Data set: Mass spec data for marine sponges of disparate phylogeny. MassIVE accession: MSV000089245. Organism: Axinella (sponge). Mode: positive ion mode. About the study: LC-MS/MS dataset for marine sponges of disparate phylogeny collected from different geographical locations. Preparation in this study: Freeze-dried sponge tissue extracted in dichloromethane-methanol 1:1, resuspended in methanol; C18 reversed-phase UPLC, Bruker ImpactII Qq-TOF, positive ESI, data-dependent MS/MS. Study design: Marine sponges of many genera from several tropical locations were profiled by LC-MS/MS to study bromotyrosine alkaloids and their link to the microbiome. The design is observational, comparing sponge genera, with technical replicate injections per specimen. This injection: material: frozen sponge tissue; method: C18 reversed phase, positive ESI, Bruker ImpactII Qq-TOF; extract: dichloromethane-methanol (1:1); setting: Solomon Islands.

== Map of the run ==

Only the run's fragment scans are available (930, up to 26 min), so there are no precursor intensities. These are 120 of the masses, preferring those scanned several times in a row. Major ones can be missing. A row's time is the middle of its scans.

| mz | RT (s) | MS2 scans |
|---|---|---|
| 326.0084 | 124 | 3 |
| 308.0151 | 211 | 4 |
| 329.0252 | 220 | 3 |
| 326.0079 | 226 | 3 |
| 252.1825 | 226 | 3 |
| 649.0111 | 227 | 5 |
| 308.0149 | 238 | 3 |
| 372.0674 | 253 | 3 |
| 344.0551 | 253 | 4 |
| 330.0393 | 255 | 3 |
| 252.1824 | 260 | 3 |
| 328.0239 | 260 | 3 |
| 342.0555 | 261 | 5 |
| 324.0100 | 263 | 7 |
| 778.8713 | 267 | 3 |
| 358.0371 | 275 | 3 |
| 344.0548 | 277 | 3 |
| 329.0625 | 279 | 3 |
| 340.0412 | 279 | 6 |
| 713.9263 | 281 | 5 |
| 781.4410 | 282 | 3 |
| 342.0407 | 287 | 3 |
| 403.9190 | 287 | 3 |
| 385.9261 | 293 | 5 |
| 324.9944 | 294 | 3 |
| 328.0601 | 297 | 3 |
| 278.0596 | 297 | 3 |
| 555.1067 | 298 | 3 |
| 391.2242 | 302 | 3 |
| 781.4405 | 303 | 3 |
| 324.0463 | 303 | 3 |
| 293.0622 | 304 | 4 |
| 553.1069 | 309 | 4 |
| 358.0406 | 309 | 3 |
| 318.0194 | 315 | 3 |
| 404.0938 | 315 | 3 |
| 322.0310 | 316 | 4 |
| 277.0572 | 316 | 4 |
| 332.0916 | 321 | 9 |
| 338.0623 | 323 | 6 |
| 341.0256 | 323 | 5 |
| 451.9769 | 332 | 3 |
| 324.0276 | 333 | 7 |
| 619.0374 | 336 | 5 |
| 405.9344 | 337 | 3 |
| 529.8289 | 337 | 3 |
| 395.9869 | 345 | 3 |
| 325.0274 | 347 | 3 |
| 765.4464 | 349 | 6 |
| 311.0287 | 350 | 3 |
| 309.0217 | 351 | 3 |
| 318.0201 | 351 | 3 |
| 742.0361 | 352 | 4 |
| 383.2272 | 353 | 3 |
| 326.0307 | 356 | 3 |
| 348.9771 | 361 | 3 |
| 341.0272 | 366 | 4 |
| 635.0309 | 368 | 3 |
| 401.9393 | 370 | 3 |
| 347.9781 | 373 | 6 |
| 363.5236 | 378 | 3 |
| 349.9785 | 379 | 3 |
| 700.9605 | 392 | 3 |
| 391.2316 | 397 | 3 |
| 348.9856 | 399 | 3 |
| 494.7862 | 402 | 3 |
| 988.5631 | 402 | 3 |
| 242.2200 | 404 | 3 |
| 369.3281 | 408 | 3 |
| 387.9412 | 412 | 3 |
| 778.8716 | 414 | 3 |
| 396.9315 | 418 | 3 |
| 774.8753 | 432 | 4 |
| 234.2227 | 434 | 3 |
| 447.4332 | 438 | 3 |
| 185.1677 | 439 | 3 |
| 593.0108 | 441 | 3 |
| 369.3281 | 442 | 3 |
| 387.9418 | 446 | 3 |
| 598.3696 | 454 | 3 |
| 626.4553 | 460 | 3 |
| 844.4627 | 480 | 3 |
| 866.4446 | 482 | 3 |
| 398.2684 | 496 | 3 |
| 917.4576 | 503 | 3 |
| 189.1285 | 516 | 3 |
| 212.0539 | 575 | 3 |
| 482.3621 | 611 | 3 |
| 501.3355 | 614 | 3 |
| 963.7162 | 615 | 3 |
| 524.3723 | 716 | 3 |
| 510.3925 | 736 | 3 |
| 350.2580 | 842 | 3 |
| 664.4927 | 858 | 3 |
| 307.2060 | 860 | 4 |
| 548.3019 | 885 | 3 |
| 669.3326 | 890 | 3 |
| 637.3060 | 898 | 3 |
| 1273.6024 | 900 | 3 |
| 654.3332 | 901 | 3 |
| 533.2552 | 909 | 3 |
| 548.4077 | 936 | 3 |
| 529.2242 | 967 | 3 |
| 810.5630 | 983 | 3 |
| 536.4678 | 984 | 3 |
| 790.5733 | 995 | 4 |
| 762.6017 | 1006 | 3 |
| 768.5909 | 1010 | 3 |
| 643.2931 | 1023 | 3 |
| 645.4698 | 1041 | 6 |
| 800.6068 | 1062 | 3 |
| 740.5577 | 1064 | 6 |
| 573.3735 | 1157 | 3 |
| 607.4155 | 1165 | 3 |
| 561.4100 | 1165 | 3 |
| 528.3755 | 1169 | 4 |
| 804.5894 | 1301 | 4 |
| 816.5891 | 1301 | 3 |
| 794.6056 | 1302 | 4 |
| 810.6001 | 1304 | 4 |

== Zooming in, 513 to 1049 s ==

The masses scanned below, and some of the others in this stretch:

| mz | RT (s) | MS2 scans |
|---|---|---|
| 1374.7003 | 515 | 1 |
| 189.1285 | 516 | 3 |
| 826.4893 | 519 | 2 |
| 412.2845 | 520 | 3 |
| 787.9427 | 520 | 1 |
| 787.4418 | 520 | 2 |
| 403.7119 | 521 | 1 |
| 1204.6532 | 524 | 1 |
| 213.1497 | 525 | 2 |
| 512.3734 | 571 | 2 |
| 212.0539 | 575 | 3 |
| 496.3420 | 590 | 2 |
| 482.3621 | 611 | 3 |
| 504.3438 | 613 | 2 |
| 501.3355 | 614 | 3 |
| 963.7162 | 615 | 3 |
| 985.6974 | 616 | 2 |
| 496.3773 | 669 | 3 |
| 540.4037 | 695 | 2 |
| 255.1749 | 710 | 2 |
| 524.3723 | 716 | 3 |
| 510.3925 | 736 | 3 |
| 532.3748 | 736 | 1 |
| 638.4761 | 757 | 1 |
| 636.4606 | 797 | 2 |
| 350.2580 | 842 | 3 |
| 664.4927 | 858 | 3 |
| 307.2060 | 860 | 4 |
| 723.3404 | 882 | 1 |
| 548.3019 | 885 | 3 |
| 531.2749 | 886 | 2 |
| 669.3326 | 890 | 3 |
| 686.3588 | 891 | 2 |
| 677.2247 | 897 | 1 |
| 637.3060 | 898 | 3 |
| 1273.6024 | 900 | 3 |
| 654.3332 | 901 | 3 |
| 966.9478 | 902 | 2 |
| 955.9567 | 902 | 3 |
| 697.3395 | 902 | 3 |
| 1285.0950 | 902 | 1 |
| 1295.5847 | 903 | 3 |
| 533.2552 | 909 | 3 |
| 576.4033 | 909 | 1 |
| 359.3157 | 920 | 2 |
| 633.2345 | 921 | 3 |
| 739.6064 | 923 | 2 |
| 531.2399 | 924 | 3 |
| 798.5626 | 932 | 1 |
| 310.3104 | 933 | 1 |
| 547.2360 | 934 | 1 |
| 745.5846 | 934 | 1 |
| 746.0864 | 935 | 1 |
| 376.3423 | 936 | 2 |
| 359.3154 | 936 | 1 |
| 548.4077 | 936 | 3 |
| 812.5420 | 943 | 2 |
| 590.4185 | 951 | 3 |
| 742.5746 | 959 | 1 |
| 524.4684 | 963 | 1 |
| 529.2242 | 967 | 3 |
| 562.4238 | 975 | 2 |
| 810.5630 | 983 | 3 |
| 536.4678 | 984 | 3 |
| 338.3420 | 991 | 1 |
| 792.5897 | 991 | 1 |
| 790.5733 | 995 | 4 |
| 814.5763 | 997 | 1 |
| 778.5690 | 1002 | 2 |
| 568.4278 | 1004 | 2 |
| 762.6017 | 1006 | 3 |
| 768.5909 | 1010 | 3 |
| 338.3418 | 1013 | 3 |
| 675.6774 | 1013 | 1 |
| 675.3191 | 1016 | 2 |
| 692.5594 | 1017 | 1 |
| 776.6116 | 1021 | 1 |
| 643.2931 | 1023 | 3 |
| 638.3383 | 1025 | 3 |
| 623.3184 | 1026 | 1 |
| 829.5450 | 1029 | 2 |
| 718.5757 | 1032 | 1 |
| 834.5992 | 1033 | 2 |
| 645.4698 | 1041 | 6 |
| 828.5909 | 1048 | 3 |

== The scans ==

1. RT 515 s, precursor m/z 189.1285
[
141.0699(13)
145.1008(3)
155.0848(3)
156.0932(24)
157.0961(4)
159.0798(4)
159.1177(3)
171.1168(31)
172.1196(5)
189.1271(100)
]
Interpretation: The ion is C13H17O+.
Annotated peaks: 141.0699 C11H9+; 145.1008 C11H13+ (loss of C2H4O); 155.0848 C12H11+; 159.0798 C11H11O+ (loss of C2H6); 159.1177 C12H15+ (loss of CH2O); 171.1168 C13H15+ (loss of H2O); 189.1271 C13H17O+ precursor

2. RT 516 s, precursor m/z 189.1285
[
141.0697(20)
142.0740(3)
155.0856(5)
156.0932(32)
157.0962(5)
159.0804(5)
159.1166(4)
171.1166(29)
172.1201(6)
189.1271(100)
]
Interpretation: The ion is C13H17O+.
Annotated peaks: 141.0697 C11H9+; 155.0856 C12H11+; 159.0804 C11H11O+ (loss of C2H6); 159.1166 C12H15+ (loss of CH2O); 171.1166 C13H15+ (loss of H2O); 189.1271 C13H17O+ precursor

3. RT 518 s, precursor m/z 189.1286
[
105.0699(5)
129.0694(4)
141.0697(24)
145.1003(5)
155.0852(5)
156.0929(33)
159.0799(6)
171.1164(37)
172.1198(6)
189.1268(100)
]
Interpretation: The ion is C13H17O+.
Annotated peaks: 105.0699 C8H9+ (loss of C5H8O); 129.0694 C10H9+ (loss of C3H8O); 141.0697 C11H9+; 145.1003 C11H13+ (loss of C2H4O); 155.0852 C12H11+; 159.0799 C11H11O+ (loss of C2H6); 171.1164 C13H15+ (loss of H2O); 189.1268 C13H17O+ precursor

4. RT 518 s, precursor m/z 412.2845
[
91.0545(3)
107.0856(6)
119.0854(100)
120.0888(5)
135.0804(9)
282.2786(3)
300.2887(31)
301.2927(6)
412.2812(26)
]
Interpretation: Best ion formula, uncertain: C26H38NO3+. Another ion of the same compound would help confirm this.
Annotated peaks: 107.0856 C8H11+; 119.0854 C9H11+; 135.0804 C9H11O+; 412.2812 C26H38NO3+ precursor

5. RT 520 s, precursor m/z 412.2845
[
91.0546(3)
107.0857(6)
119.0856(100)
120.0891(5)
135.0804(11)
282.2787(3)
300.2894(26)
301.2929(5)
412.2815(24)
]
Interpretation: Best ion formula, uncertain: C26H38NO3+. Another ion of the same compound would help confirm this.
Annotated peaks: 107.0857 C8H11+; 119.0856 C9H11+; 135.0804 C9H11O+; 412.2815 C26H38NO3+ precursor

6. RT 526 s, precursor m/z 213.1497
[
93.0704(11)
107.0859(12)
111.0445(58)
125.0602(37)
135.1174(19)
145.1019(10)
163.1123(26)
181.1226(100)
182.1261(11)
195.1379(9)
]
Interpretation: The ion is C12H21O3+.
Annotated peaks: 93.0704 C7H9+ (loss of C5H12O3); 107.0859 C8H11+ (loss of C4H10O3); 111.0445 C6H7O2+ (loss of C6H14O); 125.0602 C7H9O2+ (loss of C5H12O); 135.1174 C10H15+ (loss of C2H6O3); 145.1019 C11H13+; 163.1123 C11H15O+; 181.1226 C11H17O2+ (loss of CH4O); 195.1379 C12H19O2+ (loss of H2O)

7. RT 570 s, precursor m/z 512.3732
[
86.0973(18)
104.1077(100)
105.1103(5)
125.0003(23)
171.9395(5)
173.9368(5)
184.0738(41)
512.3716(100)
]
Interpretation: The ion is C25H55NO7P+. Likely class: Glycerophospholipids.
Annotated peaks: 86.0973 C5H12N+; 104.1077 C5H14NO+; 125.0003 C2H6O4P+; 184.0738 C5H15NO4P+; 512.3716 C25H55NO7P+ precursor

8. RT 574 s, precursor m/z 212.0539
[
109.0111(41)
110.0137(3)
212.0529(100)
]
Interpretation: The ion is C13H10NS+. Likely class: Benzothiazoles.
Annotated peaks: 109.0111 C6H5S+ (loss of C7H5N); 212.0529 C13H10NS+ precursor

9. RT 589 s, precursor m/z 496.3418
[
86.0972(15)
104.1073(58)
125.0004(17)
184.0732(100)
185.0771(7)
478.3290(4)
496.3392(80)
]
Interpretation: [M+H]+ of LPC 16:0, C24H50NO7P (rule-based lipid annotation).
Annotated peaks: 86.0972 C5H12N+; 104.1073 C5H14NO+; 125.0004 C2H6O4P+; 184.0732 C5H15NO4P+; 478.3290 C24H49NO6P+ (loss of H2O); 496.3392 C24H51NO7P+ precursor

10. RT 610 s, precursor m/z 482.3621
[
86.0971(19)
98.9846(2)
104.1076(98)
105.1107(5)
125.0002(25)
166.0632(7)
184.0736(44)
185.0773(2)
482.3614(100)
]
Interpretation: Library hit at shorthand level: LPC O-16:0 | C24H52NO6P | [M+H]+. (ether lysophosphatidylcholine).
Annotated peaks: 86.0971 C5H12N+; 98.9846 H4O4P+; 104.1076 C5H14NO+; 125.0002 C2H6O4P+; 166.0632 C5H13NO3P+; 184.0736 C5H15NO4P+; 482.3614 C24H53NO6P+ precursor

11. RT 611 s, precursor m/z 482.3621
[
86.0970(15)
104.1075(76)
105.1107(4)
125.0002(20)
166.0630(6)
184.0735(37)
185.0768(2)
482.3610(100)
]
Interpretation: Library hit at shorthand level: LPC O-16:0 | C24H52NO6P | [M+H]+. The spectrum gives chain length, not branching or attachment site. (ether lysophosphatidylcholine).
Annotated peaks: 86.0970 C5H12N+; 104.1075 C5H14NO+; 125.0002 C2H6O4P+; 166.0630 C5H13NO3P+; 184.0735 C5H15NO4P+; 482.3610 C24H53NO6P+ precursor

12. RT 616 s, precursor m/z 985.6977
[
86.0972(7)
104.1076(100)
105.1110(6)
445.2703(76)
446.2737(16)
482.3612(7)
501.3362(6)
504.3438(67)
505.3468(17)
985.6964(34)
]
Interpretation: Appears at about the same time as scan 10, and together they fit one molecule, C24H52NO6P, as [M+H]+ there and [2M+Na]+ here. That would make the ion C48H104N2NaO12P2+.
Annotated peaks: 86.0972 C5H12N+; 104.1076 C5H14NO+; 985.6964 C48H104N2NaO12P2+ precursor

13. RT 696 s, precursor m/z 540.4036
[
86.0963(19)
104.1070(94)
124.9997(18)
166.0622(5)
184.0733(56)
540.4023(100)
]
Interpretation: The ion is C27H59NO7P+. Likely class: Glycerophospholipids.
Annotated peaks: 86.0963 C5H12N+; 104.1070 C5H14NO+; 124.9997 C2H6O4P+; 166.0622 C5H13NO3P+; 184.0733 C5H15NO4P+; 540.4023 C27H59NO7P+ precursor

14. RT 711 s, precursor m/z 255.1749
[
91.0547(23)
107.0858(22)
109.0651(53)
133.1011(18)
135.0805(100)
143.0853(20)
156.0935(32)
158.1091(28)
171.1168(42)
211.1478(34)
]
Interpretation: The ion is C18H23O+.
Annotated peaks: 91.0547 C7H7+ (loss of C11H16O); 107.0858 C8H11+ (loss of C10H12O); 109.0651 C7H9O+ (loss of C11H14); 133.1011 C10H13+ (loss of C8H10O); 135.0805 C9H11O+ (loss of C9H12); 143.0853 C11H11+ (loss of C7H12O); 171.1168 C13H15+ (loss of C5H8O); 211.1478 C16H19+ (loss of C2H4O)

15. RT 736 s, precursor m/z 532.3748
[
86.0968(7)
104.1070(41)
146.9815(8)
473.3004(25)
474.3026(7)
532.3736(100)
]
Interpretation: LPC O-18:0, C26H56NO6P, [M+Na]+ (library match). (ether lysophosphatidylcholine).
Annotated peaks: 86.0968 C5H12N+; 104.1070 C5H14NO+; 146.9815 C2H5NaO4P+; 473.3004 C23H47NaO6P+ (loss of C3H9N); 532.3736 C26H56NNaO6P+ precursor

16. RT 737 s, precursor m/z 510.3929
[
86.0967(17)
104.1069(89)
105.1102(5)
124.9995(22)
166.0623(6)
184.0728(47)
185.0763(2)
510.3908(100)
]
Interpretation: Elutes with scan 15, and together they fit one molecule, C26H56NO6P, as [M+Na]+ there and [M+H]+ here. C26H56NO6P, seen as [M+H]+: LPC O-18:0. (ether lysophosphatidylcholine).
Annotated peaks: 86.0967 C5H12N+; 104.1069 C5H14NO+; 124.9995 C2H6O4P+; 166.0623 C5H13NO3P+; 184.0728 C5H15NO4P+; 510.3908 C26H57NO6P+ precursor

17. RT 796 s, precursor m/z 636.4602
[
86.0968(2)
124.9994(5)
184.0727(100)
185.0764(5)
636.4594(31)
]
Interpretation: Lipid PC 25:0 (C33H66NO8P, [M+H]+); chains and positions are not fixed.
Annotated peaks: 124.9994 C2H6O4P+; 184.0727 C5H15NO4P+; 636.4594 C33H67NO8P+ precursor

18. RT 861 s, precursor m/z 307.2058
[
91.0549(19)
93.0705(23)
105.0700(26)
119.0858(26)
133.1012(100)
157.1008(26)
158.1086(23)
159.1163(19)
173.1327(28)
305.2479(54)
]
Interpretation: The ion is C22H27O+.
Annotated peaks: 91.0549 C7H7+; 93.0705 C7H9+; 105.0700 C8H9+; 119.0858 C9H11+ (loss of C13H16O); 133.1012 C10H13+ (loss of C12H14O); 157.1008 C12H13+ (loss of C10H14O); 159.1163 C12H15+ (loss of C10H12O); 173.1327 C13H17+ (loss of C9H10O)

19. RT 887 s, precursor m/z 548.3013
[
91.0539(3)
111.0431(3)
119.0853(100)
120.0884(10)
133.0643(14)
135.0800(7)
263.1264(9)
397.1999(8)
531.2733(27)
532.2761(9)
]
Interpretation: Ion C33H42NO6+, likely [M+NH4]+ of C33H38O6; structure open. This scan alone may not settle the call.
Annotated peaks: 119.0853 C9H11+; 133.0643 C9H9O+; 135.0800 C9H11O+; 263.1264 C15H19O4+; 397.1999 C24H29O5+ (loss of C9H13NO); 531.2733 C33H39O6+ (loss of NH3)

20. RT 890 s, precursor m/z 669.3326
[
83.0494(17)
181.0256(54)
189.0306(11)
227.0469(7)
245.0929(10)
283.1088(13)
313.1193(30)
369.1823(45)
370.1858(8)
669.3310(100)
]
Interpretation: Best ion formula, uncertain: C34H55O9P2+.
Annotated peaks: 83.0494 C5H7O+; 181.0256 C5H10O5P+; 189.0306 C7H10O4P+; 227.0469 C10H12O4P+; 245.0929 C11H18O4P+; 283.1088 C14H20O4P+; 313.1193 C15H22O5P+; 369.1823 C19H30O5P+; 669.3310 C34H55O9P2+ precursor

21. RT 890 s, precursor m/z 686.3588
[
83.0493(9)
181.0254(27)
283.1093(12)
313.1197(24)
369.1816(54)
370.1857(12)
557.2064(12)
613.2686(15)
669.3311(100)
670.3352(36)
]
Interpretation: Ion C34H58NO9P2+, likely [M+NH4]+ of C34H54O9P2; structure open.
Annotated peaks: 83.0493 C5H7O+; 181.0254 C5H10O5P+; 283.1093 C14H20O4P+; 313.1197 C15H22O5P+; 369.1816 C19H30O5P+; 557.2064 C26H39O9P2+ (loss of C8H19N); 613.2686 C30H47O9P2+ (loss of C4H11N); 669.3311 C34H55O9P2+ (loss of NH3)

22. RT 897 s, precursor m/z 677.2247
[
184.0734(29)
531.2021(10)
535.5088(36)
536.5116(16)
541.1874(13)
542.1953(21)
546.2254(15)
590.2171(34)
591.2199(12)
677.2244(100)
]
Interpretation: Formula: undetermined. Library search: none.

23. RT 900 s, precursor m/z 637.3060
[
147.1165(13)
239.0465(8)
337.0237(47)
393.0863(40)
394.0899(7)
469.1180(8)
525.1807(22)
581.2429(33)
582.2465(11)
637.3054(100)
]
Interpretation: Best ion formula, uncertain: C33H51O8P2+.
Annotated peaks: 147.1165 C11H15+; 337.0237 C11H15O8P2+; 393.0863 C15H23O8P2+; 469.1180 C21H27O8P2+ (loss of C12H24); 525.1807 C25H35O8P2+ (loss of C8H16); 581.2429 C29H43O8P2+ (loss of C4H8); 637.3054 C33H51O8P2+ precursor

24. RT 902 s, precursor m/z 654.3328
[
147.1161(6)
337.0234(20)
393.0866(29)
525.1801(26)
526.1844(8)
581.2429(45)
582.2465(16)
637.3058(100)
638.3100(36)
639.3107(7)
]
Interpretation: Mass differences fit NH3 to 637.3058. Candidate ion formulas, none certain: C27H53NNaO15+ 0.13. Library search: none.

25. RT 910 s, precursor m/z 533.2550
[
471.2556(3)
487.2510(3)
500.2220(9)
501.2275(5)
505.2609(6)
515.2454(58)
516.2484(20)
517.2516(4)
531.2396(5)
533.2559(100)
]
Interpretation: Best ion formula, uncertain: C33H33N4O3+.
Annotated peaks: 471.2556 C32H31N4+ (loss of CH2O3); 487.2510 C32H31N4O+ (loss of CH2O2); 501.2275 C32H29N4O2+ (loss of CH4O); 505.2609 C32H33N4O2+ (loss of CO); 515.2454 C33H31N4O2+ (loss of H2O); 533.2559 C33H33N4O3+ precursor

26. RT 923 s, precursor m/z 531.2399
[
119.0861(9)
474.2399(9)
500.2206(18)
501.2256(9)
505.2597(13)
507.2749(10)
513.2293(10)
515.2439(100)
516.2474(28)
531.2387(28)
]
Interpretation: Best ion formula, uncertain: C33H31N4O3+. Another ion of the same compound would help confirm this.

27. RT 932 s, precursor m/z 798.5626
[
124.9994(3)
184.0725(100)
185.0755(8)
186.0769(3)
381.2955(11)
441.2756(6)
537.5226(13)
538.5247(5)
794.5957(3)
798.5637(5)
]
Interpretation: Ion C44H81NO9P+, likely [M+H]+ of C44H80NO9P; structure open. Likely class: Glycerophospholipids.
Annotated peaks: 184.0725 C5H15NO4P+; 441.2756 C24H42O5P+; 537.5226 C35H69O3+; 798.5637 C44H81NO9P+ precursor

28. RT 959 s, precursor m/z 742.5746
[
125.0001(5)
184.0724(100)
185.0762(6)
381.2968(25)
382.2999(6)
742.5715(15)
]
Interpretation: [M+H]+ of PC O-34:3, C42H80NO7P (rule-based lipid annotation).
Annotated peaks: 125.0001 C2H6O4P+; 184.0724 C5H15NO4P+; 742.5715 C42H81NO7P+ precursor

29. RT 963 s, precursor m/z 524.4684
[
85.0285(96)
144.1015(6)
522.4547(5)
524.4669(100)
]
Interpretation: The ion is C32H62NO4+. Likely class: Fatty Acyls.
Annotated peaks: 85.0285 C4H5O2+; 144.1015 C7H14NO2+; 524.4669 C32H62NO4+ precursor

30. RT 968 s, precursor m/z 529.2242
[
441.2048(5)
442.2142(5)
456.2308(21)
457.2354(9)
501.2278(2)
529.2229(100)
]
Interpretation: Mass differences fit CO to 501.2278. Candidate ion formulas, none certain: C32H33O7+ 0.14. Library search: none.

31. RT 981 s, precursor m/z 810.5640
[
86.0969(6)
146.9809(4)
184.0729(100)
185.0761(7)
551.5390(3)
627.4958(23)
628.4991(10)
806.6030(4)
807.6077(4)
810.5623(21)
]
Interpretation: Best ion formula, uncertain: C45H81NO9P+.
Annotated peaks: 86.0969 C5H12N+; 184.0729 C5H15NO4P+; 810.5623 C45H81NO9P+ precursor

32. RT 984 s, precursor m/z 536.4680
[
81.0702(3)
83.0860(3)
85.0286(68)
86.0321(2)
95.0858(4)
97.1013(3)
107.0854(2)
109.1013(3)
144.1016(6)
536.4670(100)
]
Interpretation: The ion is C33H62NO4+. Likely class: Fatty Acyls.
Annotated peaks: 81.0702 C6H9+; 85.0286 C4H5O2+; 95.0858 C7H11+; 97.1013 C7H13+; 144.1016 C7H14NO2+; 536.4670 C33H62NO4+ precursor

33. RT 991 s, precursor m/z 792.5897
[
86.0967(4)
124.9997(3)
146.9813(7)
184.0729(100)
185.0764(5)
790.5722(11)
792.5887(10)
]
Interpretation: Lipid PC O-38:6 (C46H82NO7P, [M+H]+); chains and positions are not fixed.
Annotated peaks: 86.0967 C5H12N+; 184.0729 C5H15NO4P+; 792.5887 C46H83NO7P+ precursor

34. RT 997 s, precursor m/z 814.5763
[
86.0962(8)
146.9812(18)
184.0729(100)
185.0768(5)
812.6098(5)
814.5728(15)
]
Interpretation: Best ion formula, uncertain: C46H82NNaO7P+. Likely class: Glycerophospholipids. Another ion of the same compound would help confirm this.
Annotated peaks: 86.0962 C5H12N+; 146.9812 C2H5NaO4P+; 814.5728 C46H82NNaO7P+ precursor

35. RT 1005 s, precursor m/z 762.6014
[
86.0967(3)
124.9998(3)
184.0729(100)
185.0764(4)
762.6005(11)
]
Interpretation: Ion C42H85NO8P+, likely [M+H]+ of C42H84NO8P; structure open. Likely class: Glycerophospholipids.
Annotated peaks: 184.0729 C5H15NO4P+; 762.6005 C42H85NO8P+ precursor

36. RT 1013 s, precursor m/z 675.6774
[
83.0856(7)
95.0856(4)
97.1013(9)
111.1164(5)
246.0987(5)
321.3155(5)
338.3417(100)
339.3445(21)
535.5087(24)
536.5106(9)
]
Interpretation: Best ion formula, uncertain: C44H87N2O2+.
Annotated peaks: 83.0856 C6H11+; 95.0856 C7H11+; 97.1013 C7H13+; 111.1164 C8H15+; 321.3155 C22H41O+; 338.3417 C22H44NO+

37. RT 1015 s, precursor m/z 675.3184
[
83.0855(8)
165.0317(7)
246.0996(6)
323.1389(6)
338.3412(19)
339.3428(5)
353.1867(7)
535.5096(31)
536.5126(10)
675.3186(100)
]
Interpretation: Fragments with one fitting formula: 83.0855 C6H11+. Formula: undetermined. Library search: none.

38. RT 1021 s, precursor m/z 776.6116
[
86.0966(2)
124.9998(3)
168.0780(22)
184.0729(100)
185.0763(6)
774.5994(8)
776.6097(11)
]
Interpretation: Lipid PC 35:0 (C43H86NO8P, [M+H]+); chains and positions are not fixed.
Annotated peaks: 168.0780 C5H15NO3P+; 184.0729 C5H15NO4P+; 776.6097 C43H87NO8P+ precursor

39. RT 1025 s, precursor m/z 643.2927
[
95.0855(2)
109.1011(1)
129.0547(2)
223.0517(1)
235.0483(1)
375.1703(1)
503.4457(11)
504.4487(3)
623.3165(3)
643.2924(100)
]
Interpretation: Fragments with one fitting formula: 109.1011 C8H13+, 95.0855 C7H11+. Formula: undetermined. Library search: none.

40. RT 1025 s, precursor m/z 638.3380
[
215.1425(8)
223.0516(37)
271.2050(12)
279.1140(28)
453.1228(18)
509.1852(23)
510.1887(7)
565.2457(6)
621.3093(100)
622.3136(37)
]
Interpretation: Best ion formula, uncertain: C33H54NO7P2+.
Candidates for C33H50O7P2 [M+NH4]+, with the chance of each: CC(C)(C)c1ccc(OP2OCC3(CO2)COP(=O)(Oc2ccc(C(C)(C)C)cc2C(C)(C)C)OC3)c(C(C)(C)C)c1 45%; none of these 55%
Annotated peaks: 215.1425 C15H19O+; 271.2050 C19H27O+; 453.1228 C21H27O7P2+ (loss of C12H27N); 509.1852 C25H35O7P2+ (loss of C8H19N); 565.2457 C29H43O7P2+ (loss of C4H11N); 621.3093 C33H51O7P2+ (loss of NH3)

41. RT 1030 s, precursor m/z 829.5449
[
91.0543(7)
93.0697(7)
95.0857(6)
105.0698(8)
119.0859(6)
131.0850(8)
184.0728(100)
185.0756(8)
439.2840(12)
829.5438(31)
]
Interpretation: Fragments with one fitting formula: 119.0859 C9H11+, 105.0698 C8H9+, 95.0857 C7H11+, 93.0697 C7H9+, 91.0543 C7H7+. Formula: undetermined. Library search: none.

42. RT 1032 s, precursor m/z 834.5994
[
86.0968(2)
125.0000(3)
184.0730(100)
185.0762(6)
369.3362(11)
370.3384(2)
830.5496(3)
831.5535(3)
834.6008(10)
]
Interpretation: Lipid: PC 40:6 (C48H84NO8P, [M+H]+). Only the total of carbons and double bonds is known.
Annotated peaks: 184.0730 C5H15NO4P+; 369.3362 C23H45O3+; 834.6008 C48H85NO8P+ precursor

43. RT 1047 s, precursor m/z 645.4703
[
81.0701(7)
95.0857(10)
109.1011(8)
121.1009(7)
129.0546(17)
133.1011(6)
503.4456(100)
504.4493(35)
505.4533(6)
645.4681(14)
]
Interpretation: Best ion formula, uncertain: C37H66NaO7+.
Annotated peaks: 81.0701 C6H9+; 95.0857 C7H11+; 109.1011 C8H13+; 121.1009 C9H13+; 129.0546 C6H9O3+; 133.1011 C10H13+; 645.4681 C37H66NaO7+ precursor

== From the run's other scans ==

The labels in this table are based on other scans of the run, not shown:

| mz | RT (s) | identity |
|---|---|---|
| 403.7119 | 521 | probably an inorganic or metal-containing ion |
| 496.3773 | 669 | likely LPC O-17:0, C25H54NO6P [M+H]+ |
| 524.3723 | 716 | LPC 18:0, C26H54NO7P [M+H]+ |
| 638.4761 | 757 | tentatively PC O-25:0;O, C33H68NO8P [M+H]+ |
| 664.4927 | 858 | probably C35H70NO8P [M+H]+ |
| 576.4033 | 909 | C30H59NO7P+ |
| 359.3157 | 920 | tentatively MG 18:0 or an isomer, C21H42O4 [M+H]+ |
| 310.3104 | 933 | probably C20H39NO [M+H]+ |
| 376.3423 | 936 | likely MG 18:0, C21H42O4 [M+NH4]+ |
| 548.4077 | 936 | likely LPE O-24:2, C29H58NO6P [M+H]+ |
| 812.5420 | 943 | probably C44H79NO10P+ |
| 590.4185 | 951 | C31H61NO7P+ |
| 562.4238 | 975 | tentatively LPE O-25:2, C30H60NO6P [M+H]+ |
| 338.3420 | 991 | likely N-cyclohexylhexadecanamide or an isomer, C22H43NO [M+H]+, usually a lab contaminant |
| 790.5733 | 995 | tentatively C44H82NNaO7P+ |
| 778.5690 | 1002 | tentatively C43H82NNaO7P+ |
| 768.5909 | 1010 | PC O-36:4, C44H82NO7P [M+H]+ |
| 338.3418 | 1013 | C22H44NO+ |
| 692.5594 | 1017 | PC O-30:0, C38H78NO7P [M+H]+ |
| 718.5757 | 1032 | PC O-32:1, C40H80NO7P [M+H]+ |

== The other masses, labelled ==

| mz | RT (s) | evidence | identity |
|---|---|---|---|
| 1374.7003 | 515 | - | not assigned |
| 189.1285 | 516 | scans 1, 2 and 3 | C13H17O+ |
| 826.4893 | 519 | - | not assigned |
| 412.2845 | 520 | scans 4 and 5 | tentatively C26H38NO3+ |
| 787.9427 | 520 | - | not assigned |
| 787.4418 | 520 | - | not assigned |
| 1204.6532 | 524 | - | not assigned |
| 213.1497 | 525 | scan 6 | C12H21O3+ |
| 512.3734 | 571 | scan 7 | C25H55NO7P+ |
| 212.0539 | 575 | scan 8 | C13H10NS+ |
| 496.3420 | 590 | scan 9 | LPC 16:0, C24H50NO7P [M+H]+ |
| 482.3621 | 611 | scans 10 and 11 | putatively LPC O-16:0, C24H52NO6P [M+H]+ |
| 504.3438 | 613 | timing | probably [M+Na]+ of the molecule that gives 482.3621 (putatively LPC O-16:0) |
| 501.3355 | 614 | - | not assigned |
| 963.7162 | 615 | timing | probably [2M+H]+ of the molecule that gives 482.3621 (putatively LPC O-16:0) |
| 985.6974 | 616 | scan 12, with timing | probably [2M+Na]+ of the molecule that gives 482.3621 (putatively LPC O-16:0) |
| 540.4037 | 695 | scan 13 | C27H59NO7P+ |
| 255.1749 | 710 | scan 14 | C18H23O+ |
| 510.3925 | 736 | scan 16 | putatively LPC O-18:0, C26H56NO6P [M+H]+ |
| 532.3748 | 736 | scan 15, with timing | probably [M+Na]+ of the molecule that gives 510.3925 (putatively LPC O-18:0) |
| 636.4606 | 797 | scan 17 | PC 25:0, C33H66NO8P [M+H]+ |
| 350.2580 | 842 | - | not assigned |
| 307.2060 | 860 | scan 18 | C22H27O+ |
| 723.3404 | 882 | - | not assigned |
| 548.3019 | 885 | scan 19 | probably C33H38O6 [M+NH4]+ |
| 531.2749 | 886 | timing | probably [M+H]+ of the molecule that gives 548.3019 (C33H38O6) |
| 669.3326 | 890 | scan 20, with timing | probably [M+H]+ of the molecule that gives 686.3588 (C34H54O9P2) |
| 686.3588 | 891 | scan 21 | probably C34H54O9P2 [M+NH4]+ |
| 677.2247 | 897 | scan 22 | not assigned |
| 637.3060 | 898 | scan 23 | tentatively C33H51O8P2+ |
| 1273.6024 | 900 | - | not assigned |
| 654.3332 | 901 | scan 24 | not assigned |
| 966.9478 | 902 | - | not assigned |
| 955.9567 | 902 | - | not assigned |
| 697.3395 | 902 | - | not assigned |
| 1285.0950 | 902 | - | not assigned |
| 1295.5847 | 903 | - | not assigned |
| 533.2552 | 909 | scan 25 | tentatively C33H33N4O3+ |
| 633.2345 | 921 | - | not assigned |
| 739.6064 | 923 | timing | probably [2M+Na]+ of the molecule that gives 359.3157 (tentatively MG 18:0 or an isomer) |
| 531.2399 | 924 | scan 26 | tentatively C33H31N4O3+ |
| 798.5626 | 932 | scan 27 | probably C44H80NO9P [M+H]+ |
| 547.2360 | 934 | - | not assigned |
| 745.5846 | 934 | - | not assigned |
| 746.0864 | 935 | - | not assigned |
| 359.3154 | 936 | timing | probably [M+H]+ of the molecule that gives 376.3423 (likely MG 18:0) |
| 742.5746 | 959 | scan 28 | PC O-34:3, C42H80NO7P [M+H]+ |
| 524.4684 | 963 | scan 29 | C32H62NO4+ |
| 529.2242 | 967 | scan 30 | not assigned |
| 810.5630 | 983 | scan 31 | tentatively C45H81NO9P+ |
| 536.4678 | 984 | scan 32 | C33H62NO4+ |
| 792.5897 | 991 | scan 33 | PC O-38:6, C46H82NO7P [M+H]+ |
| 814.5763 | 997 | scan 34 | tentatively C46H82NNaO7P+ |
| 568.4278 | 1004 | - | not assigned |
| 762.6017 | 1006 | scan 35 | probably C42H84NO8P [M+H]+ |
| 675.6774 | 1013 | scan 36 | tentatively C44H87N2O2+ |
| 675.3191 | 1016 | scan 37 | not assigned |
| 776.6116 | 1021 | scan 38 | PC 35:0, C43H86NO8P [M+H]+ |
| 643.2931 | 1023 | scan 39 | not assigned |
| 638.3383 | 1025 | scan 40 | tentatively C33H54NO7P2+ |
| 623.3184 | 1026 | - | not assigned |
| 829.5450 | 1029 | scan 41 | not assigned |
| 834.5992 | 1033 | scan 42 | PC 40:6, C48H84NO8P [M+H]+ |
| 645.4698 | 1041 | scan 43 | tentatively C37H66NaO7+ |
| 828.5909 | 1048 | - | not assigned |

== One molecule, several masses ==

- At 611 s, 4 masses probably come from one molecule, putatively LPC O-16:0 (C24H52NO6P): 482.3621 [M+H]+, 504.3438 [M+Na]+, 963.7162 [2M+H]+ and 985.6974 [2M+Na]+.
- At 736 s, 2 masses probably come from one molecule, putatively LPC O-18:0 (C26H56NO6P): 510.3925 [M+H]+ and 532.3748 [M+Na]+.
- At 885 s, 2 masses probably come from one molecule, C33H38O6: 548.3019 [M+NH4]+ and 531.2749 [M+H]+.
- At 891 s, 2 masses probably come from one molecule, C34H54O9P2: 686.3588 [M+NH4]+ and 669.3326 [M+H]+.
- At 920 s, 2 masses probably come from one molecule, tentatively MG 18:0 or an isomer (C21H42O4): 359.3157 [M+H]+ and 739.6064 [2M+Na]+.
- At 936 s, 2 masses probably come from one molecule, likely MG 18:0 (C21H42O4): 376.3423 [M+NH4]+ and 359.3154 [M+H]+.